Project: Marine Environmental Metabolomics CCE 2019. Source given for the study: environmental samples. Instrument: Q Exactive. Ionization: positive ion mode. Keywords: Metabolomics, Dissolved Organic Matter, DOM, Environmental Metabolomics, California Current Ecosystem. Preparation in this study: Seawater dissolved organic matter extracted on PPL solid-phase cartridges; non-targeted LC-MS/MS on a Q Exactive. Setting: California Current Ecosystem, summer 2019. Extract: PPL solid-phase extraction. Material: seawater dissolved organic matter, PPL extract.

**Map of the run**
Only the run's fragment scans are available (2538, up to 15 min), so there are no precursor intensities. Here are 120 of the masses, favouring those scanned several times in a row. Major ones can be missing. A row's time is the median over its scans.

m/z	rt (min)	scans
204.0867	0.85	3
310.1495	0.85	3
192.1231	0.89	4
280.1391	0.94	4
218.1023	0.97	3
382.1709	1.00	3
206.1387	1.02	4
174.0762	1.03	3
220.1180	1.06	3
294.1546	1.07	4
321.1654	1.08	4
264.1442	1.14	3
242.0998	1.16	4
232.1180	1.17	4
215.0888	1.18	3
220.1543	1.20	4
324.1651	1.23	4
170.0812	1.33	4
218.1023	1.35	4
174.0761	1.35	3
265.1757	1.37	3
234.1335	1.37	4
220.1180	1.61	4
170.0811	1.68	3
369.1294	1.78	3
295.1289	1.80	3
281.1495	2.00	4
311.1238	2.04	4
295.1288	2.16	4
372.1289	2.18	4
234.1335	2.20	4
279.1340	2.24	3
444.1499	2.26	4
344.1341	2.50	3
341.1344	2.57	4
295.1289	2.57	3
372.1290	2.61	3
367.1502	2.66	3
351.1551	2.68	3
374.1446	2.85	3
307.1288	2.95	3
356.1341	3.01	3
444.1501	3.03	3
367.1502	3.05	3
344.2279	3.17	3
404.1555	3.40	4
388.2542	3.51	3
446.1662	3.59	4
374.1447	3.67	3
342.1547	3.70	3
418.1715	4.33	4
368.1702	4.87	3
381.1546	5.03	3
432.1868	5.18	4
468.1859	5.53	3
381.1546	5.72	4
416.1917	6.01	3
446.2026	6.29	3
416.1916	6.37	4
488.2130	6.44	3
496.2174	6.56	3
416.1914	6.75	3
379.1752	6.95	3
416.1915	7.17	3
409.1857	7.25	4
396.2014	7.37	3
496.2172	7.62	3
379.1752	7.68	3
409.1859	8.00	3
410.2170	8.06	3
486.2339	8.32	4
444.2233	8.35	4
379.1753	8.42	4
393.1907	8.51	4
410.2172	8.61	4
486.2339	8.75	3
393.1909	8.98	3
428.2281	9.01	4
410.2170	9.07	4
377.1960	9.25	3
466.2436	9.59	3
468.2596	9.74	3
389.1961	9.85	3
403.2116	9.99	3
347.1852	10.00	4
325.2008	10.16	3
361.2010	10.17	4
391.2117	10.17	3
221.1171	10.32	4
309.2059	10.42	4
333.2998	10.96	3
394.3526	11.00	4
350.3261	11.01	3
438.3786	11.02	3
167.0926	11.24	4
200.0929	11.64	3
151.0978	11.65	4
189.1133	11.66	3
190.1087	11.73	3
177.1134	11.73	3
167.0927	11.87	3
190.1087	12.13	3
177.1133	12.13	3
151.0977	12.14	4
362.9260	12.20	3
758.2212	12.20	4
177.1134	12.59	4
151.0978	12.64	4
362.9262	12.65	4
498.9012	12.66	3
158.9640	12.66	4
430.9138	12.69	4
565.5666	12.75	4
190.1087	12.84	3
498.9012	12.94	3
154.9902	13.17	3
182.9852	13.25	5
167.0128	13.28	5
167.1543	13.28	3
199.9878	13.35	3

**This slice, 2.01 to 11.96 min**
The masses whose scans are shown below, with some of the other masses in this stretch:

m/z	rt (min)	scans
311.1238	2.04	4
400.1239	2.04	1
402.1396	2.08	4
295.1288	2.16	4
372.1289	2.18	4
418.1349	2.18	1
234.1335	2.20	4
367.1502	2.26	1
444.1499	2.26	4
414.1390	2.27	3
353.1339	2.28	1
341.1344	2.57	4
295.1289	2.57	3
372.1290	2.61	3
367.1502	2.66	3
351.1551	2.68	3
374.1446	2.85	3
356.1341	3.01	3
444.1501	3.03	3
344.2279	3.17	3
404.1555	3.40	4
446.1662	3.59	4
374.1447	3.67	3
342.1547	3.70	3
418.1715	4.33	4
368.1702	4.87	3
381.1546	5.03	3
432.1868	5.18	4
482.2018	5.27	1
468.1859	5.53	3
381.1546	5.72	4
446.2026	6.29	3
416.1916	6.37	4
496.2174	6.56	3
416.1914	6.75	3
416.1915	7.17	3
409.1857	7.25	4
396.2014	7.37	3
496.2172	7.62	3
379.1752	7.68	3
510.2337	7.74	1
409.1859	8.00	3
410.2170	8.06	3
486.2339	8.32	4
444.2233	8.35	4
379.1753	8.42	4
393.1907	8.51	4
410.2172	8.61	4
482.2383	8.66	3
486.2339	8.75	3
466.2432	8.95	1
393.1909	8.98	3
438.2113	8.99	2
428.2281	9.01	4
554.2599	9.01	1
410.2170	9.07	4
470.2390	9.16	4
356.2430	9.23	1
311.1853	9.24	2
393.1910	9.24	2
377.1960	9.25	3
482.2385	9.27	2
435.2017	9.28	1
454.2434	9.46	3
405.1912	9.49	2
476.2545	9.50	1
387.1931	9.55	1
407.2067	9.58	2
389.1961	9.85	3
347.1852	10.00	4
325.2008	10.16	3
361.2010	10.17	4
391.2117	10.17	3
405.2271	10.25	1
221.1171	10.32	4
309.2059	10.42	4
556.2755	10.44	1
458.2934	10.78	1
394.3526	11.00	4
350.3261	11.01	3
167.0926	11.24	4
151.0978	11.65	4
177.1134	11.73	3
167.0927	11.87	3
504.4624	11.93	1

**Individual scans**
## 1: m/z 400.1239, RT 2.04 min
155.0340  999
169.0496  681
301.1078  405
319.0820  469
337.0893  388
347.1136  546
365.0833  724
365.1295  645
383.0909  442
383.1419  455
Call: Tentative composition C17H22NO10+.
Peak assignments:
  m/z 155.0340 C7H7O4+
  m/z 169.0496 C8H9O4+
  m/z 319.0820 C16H15O7+

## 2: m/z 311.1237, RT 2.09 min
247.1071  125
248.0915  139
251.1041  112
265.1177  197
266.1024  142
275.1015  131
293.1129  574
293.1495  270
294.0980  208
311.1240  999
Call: Likely formula C14H18N2O6 ([M+H]+, ion C14H19N2O6+).
Peak assignments:
  m/z 251.1041 C12H15N2O4+ loss of C2H4O2
  m/z 266.1024 C13H16NO5+ loss of CH3NO
  m/z 294.0980 C14H16NO6+ loss of NH3
  m/z 311.1240 precursor

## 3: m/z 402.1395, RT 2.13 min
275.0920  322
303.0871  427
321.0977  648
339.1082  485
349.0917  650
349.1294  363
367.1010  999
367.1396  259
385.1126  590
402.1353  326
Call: Likely formula C17H20O10 ([M+NH4]+, ion C17H24NO10+).
Peak assignments:
  m/z 275.0920 C15H15O5+
  m/z 303.0871 C16H15O6+
  m/z 321.0977 C16H17O7+
  m/z 339.1082 C16H19O8+ loss of CH5NO2
  m/z 349.0917 C17H17O8+ loss of 2 H2O + NH3

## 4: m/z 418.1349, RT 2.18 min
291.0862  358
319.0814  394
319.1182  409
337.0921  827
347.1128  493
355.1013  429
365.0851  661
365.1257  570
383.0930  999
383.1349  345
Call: Tentative composition C17H24NO11+.

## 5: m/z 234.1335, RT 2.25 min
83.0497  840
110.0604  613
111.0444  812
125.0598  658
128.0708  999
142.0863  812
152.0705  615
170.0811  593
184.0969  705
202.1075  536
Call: [M+H]+ of C10H19NO5; a weak lead is N-(4-hydroxy-2,5-dimethoxy-6-methyloxan-3-yl)acetamide, COC1OC(C)C(OC)C(O)C1NC(C)=O or something close to it.
Peak assignments:
  m/z 83.0497 C5H7O+ loss of C5H13NO4
  m/z 110.0604 C6H8NO+
  m/z 111.0444 C6H7O2+
  m/z 125.0598 C7H9O2+
  m/z 128.0708 C6H10NO2+ loss of C4H10O3
  m/z 142.0863 C7H12NO2+ loss of C3H8O3
  m/z 152.0705 C8H10NO2+
  m/z 170.0811 C8H12NO3+
  m/z 184.0969 C9H14NO3+
  m/z 202.1075 C9H16NO4+ loss of CH4O

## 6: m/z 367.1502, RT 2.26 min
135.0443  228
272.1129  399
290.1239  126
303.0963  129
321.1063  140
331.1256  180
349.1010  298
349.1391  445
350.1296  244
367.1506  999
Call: No annotation.

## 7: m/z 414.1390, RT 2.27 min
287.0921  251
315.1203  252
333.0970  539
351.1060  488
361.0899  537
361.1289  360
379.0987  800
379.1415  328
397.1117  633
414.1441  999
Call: Unknown.

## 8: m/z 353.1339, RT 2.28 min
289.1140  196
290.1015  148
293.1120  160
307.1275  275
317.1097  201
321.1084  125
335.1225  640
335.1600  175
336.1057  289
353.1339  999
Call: Composition C16H21N2O7+; not identified further. This scan alone may not settle the call.

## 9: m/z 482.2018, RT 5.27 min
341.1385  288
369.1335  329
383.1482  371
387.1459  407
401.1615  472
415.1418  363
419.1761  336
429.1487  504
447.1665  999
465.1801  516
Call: Likely formula C23H28O10 ([M+NH4]+, ion C23H32NO10+).
Peak assignments:
  m/z 341.1385 C20H21O5+
  m/z 369.1335 C21H21O6+
  m/z 387.1459 C21H23O7+
  m/z 401.1615 C22H25O7+
  m/z 447.1665 C23H27O9+ loss of H2O + NH3

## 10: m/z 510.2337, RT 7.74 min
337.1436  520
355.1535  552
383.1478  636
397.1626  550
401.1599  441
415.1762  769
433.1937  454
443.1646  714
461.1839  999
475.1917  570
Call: Likely formula C25H32O10 ([M+NH4]+, ion C25H36NO10+).
Peak assignments:
  m/z 401.1599 C22H25O7+
  m/z 415.1762 C23H27O7+
  m/z 461.1839 C24H29O9+

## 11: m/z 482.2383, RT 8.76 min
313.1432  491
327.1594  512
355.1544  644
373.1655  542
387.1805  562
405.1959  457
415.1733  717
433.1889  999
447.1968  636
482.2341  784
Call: No annotation.

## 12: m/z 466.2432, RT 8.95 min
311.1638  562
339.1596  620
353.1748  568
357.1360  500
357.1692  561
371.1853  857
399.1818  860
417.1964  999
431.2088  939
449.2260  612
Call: Composition C24H36NO8+; not identified further.

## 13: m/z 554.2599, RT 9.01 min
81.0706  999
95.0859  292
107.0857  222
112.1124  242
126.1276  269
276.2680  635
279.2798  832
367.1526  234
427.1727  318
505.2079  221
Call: Tentative composition C27H40NO11+.
Peak assignments:
  m/z 81.0706 C6H9+
  m/z 95.0859 C7H11+
  m/z 107.0857 C8H11+
  m/z 505.2079 C26H33O10+

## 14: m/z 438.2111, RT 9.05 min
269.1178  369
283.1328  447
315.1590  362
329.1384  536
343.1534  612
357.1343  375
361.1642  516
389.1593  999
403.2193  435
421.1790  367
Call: Likely formula C22H28O8 ([M+NH4]+, ion C22H32NO8+).

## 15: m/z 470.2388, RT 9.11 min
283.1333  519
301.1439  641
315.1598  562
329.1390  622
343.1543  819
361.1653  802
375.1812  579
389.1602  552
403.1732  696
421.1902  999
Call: Likely formula C23H32O9 ([M+NH4]+, ion C23H36NO9+).

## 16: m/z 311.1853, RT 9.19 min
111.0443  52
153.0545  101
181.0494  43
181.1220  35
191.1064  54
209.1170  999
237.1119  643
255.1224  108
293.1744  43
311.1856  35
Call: Tentative composition C17H27O5+.
Peak assignments:
  m/z 111.0443 C6H7O2+
  m/z 153.0545 C8H9O3+ loss of C9H18O2
  m/z 181.0494 C9H9O4+ loss of C8H18O
  m/z 191.1064 C12H15O2+ loss of C5H12O3
  m/z 209.1170 C12H17O3+ loss of C5H10O2
  m/z 311.1856 precursor

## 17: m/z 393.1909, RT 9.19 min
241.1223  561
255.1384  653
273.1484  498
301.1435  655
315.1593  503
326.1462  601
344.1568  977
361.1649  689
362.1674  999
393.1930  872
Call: Likely formula C21H28O7 ([M+H]+, ion C21H29O7+).
Peak assignments:
  m/z 241.1223 C16H17O2+ loss of C5H12O5
  m/z 255.1384 C17H19O2+ loss of C4H10O5
  m/z 273.1484 C17H21O3+ loss of C4H8O4
  m/z 301.1435 C18H21O4+ loss of C3H8O3
  m/z 315.1593 C19H23O4+ loss of C2H6O3
  m/z 361.1649 C20H25O6+ loss of CH4O
  m/z 393.1930 precursor

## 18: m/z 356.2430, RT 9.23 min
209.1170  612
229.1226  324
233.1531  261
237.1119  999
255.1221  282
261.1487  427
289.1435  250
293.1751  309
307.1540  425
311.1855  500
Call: Tentative composition C19H34NO5+. This scan alone may not settle the call. Much of the strong signal is not assigned to this ion.

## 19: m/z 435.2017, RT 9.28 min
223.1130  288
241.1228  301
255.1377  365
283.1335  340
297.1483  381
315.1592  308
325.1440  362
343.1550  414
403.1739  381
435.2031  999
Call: Likely formula C23H30O8 ([M+H]+, ion C23H31O8+).
Peak assignments:
  m/z 223.1130 C16H15O+
  m/z 241.1228 C16H17O2+ loss of C7H14O6
  m/z 283.1335 C18H19O3+ loss of C5H12O5
  m/z 297.1483 C19H21O3+ loss of C4H10O5
  m/z 315.1592 C19H23O4+ loss of C4H8O4
  m/z 325.1440 C20H21O4+
  m/z 343.1550 C20H23O5+ loss of C3H8O3
  m/z 435.2031 precursor

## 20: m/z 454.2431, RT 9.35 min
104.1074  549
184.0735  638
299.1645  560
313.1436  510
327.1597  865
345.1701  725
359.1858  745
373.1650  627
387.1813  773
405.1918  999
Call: Fragments with one fitting formula: 104.1074 C5H14NO+. Often a marker: 104.1074 (choline); isomers are possible.

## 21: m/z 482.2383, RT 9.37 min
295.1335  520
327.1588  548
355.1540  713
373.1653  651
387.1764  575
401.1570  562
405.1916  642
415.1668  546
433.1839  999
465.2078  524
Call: Composition C24H36NO9+; not identified further.
Peak assignments:
  m/z 355.1540 C21H23O5+
  m/z 373.1653 C21H25O6+
  m/z 405.1916 C22H29O7+ loss of C2H7NO2

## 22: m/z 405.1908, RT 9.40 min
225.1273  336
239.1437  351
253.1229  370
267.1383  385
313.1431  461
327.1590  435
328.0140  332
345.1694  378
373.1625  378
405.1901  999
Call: Composition C22H29O7+; not identified further.
Peak assignments:
  m/z 225.1273 C16H17O+ loss of C6H12O6
  m/z 239.1437 C17H19O+ loss of C5H10O6
  m/z 253.1229 C17H17O2+ loss of C5H12O5
  m/z 267.1383 C18H19O2+ loss of C4H10O5
  m/z 327.1590 C20H23O4+ loss of C2H6O3
  m/z 345.1694 C20H25O5+ loss of C2H4O2
  m/z 405.1901 precursor

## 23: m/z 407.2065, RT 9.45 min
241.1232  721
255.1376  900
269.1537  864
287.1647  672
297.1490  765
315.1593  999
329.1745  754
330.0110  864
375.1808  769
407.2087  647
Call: Likely formula C22H30O7 ([M+H]+, ion C22H31O7+).
Peak assignments:
  m/z 241.1232 C16H17O2+ loss of C6H14O5
  m/z 269.1537 C18H21O2+ loss of C4H10O5
  m/z 287.1647 C18H23O3+ loss of C4H8O4
  m/z 297.1490 C19H21O3+
  m/z 315.1593 C19H23O4+ loss of C3H8O3
  m/z 329.1745 C20H25O4+ loss of C2H6O3
  m/z 375.1808 C21H27O6+ loss of CH4O
  m/z 407.2087 precursor

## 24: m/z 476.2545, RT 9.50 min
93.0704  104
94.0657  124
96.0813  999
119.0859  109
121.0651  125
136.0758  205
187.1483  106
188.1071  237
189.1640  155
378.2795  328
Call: Mass differences fit H3PO4 to 378.2795. Fragments with one fitting formula: 136.0758 C8H10NO+, 121.0651 C8H9O+, 119.0859 C9H11+, 96.0813 C6H10N+, 94.0657 C6H8N+, 93.0704 C7H9+. Often a marker: 136.0758 (tyrosine immonium); isomers are possible.

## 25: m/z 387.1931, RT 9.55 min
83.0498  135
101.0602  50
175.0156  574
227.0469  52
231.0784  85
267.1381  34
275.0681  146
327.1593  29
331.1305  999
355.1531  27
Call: Tentative composition C21H27N2O5+.
Peak assignments:
  m/z 83.0498 C5H7O+
  m/z 101.0602 C5H9O2+
  m/z 275.0681 C13H11N2O5+ loss of C8H16
  m/z 331.1305 C17H19N2O5+ loss of C4H8

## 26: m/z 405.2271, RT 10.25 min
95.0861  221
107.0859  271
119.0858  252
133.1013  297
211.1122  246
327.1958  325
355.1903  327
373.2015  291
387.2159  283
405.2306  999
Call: Composition C23H33O6+; not identified further.
Peak assignments:
  m/z 95.0861 C7H11+
  m/z 107.0859 C8H11+
  m/z 119.0858 C9H11+
  m/z 133.1013 C10H13+
  m/z 211.1122 C15H15O+ loss of C8H18O5
  m/z 327.1958 C21H27O3+ loss of C2H6O3
  m/z 355.1903 C22H27O4+
  m/z 373.2015 C22H29O5+ loss of CH4O
  m/z 405.2306 precursor

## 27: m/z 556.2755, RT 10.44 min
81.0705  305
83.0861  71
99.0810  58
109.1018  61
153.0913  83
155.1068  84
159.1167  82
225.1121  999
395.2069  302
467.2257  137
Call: Likely formula C27H38O11 ([M+NH4]+, ion C27H42NO11+).
Candidates for C27H38O11 [M+NH4]+, with the chance of each:
  C=CC(=O)OCC(CC)(COCCC(=O)OCC(CC)(COC(=O)C=C)COC(=O)C=C)COC(=O)C=C, p=16%
  something else, p=84%
Peak assignments:
  m/z 81.0705 C6H9+
  m/z 83.0861 C6H11+
  m/z 99.0810 C6H11O+
  m/z 109.1018 C8H13+
  m/z 153.0913 C9H13O2+
  m/z 155.1068 C9H15O2+
  m/z 159.1167 C12H15+
  m/z 225.1121 C12H17O4+
  m/z 395.2069 C21H31O7+ loss of C6H11NO4

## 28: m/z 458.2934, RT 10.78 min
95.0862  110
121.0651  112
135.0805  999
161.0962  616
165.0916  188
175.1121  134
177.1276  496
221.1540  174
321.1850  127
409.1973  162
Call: Formula only (level 4): ion C24H44NO5S+; adduct uncertain.
Peak assignments:
  m/z 95.0862 C7H11+
  m/z 121.0651 C8H9O+
  m/z 135.0805 C9H11O+
  m/z 161.0962 C11H13O+
  m/z 165.0916 C10H13O2+
  m/z 175.1121 C12H15O+
  m/z 177.1276 C12H17O+
  m/z 221.1540 C14H21O2+

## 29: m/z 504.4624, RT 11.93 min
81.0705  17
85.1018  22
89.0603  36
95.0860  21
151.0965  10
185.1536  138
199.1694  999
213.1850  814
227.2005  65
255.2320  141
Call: Tentative composition C29H62NO5+.
Peak assignments:
  m/z 185.1536 C11H21O2+
  m/z 199.1694 C12H23O2+
  m/z 213.1850 C13H25O2+
  m/z 227.2005 C14H27O2+
  m/z 255.2320 C16H31O2+

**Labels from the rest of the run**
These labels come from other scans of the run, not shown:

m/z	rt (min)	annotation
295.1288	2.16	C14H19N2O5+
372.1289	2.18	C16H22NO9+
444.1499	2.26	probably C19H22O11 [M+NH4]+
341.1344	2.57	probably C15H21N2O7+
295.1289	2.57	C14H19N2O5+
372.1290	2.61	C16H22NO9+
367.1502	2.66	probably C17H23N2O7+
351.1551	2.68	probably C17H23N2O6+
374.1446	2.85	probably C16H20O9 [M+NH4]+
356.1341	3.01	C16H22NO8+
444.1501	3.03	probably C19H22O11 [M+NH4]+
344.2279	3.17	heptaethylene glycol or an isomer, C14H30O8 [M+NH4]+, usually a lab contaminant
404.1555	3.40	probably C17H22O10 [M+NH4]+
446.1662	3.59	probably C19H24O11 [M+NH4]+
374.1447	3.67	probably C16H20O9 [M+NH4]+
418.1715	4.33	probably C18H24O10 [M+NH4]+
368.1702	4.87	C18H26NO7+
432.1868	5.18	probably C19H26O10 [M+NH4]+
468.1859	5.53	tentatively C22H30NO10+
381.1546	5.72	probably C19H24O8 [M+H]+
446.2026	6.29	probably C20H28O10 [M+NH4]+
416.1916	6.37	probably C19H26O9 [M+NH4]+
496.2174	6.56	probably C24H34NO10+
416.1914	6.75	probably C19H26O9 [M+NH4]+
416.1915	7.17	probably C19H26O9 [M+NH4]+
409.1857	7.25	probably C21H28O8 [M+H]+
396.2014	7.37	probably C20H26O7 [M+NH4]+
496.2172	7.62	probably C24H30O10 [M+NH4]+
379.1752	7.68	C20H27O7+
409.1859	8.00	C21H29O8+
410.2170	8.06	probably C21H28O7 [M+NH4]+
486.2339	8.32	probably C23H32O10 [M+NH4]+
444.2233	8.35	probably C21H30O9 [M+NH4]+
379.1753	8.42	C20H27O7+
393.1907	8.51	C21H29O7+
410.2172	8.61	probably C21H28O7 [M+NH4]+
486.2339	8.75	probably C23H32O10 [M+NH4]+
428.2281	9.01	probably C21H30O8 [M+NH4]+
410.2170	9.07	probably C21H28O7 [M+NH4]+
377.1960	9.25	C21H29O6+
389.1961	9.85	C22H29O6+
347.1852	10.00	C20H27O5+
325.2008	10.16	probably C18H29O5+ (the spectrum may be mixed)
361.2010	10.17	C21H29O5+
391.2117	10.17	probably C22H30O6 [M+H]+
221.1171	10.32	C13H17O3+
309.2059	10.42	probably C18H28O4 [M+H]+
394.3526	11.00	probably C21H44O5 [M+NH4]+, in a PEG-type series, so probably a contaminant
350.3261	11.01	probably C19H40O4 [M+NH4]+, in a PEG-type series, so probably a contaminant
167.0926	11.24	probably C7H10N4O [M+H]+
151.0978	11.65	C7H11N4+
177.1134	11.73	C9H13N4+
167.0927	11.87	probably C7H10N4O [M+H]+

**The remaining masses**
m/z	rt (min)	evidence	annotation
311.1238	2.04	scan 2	probably C14H18N2O6 [M+H]+
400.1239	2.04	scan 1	tentatively C17H22NO10+
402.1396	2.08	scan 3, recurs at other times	probably C17H20O10 [M+NH4]+ (perhaps background, or a peak's tail)
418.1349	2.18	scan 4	tentatively C17H24NO11+
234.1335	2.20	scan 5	tentatively N-(4-hydroxy-2,5-dimethoxy-6-methyloxan-3-yl)acetamide or an isomer, C10H19NO5 [M+H]+
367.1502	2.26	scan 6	unknown
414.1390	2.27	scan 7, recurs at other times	unknown (perhaps background, or a peak's tail)
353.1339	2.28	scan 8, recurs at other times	probably C16H21N2O7+ (perhaps background, or a peak's tail)
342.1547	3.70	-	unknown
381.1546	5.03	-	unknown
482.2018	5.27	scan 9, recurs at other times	probably C23H28O10 [M+NH4]+ (perhaps background, or a peak's tail)
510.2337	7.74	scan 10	probably C25H32O10 [M+NH4]+
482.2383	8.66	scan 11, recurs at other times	unknown (perhaps background, or a peak's tail)
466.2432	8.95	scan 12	probably C24H36NO8+
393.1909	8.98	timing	probably [M+H-H2O]+ of the molecule that gives 428.2281 (C21H30O8)
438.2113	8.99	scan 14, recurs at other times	probably C22H28O8 [M+NH4]+ (perhaps background, or a peak's tail)
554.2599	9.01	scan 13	tentatively C27H40NO11+
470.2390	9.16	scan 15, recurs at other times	probably C23H32O9 [M+NH4]+ (perhaps background, or a peak's tail)
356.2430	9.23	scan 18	tentatively C19H34NO5+ (the spectrum may be mixed)
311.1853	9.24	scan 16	tentatively C17H27O5+
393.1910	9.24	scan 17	probably C21H28O7 [M+H]+
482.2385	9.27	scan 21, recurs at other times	C24H36NO9+ (perhaps background, or a peak's tail)
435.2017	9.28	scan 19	probably C23H30O8 [M+H]+
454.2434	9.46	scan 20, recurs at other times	unknown (perhaps background, or a peak's tail)
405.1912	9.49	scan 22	C22H29O7+
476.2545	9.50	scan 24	unknown
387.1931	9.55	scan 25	tentatively C21H27N2O5+
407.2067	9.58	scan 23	probably C22H30O7 [M+H]+
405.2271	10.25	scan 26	C23H33O6+
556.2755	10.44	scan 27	probably C27H38O11 [M+NH4]+
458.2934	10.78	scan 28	C24H44NO5S+
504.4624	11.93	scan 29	tentatively C29H62NO5+

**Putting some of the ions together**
- At 9.01 min, 2 masses probably come from one molecule, C21H30O8: 428.2281 [M+NH4]+ and 393.1909 [M+H-H2O]+.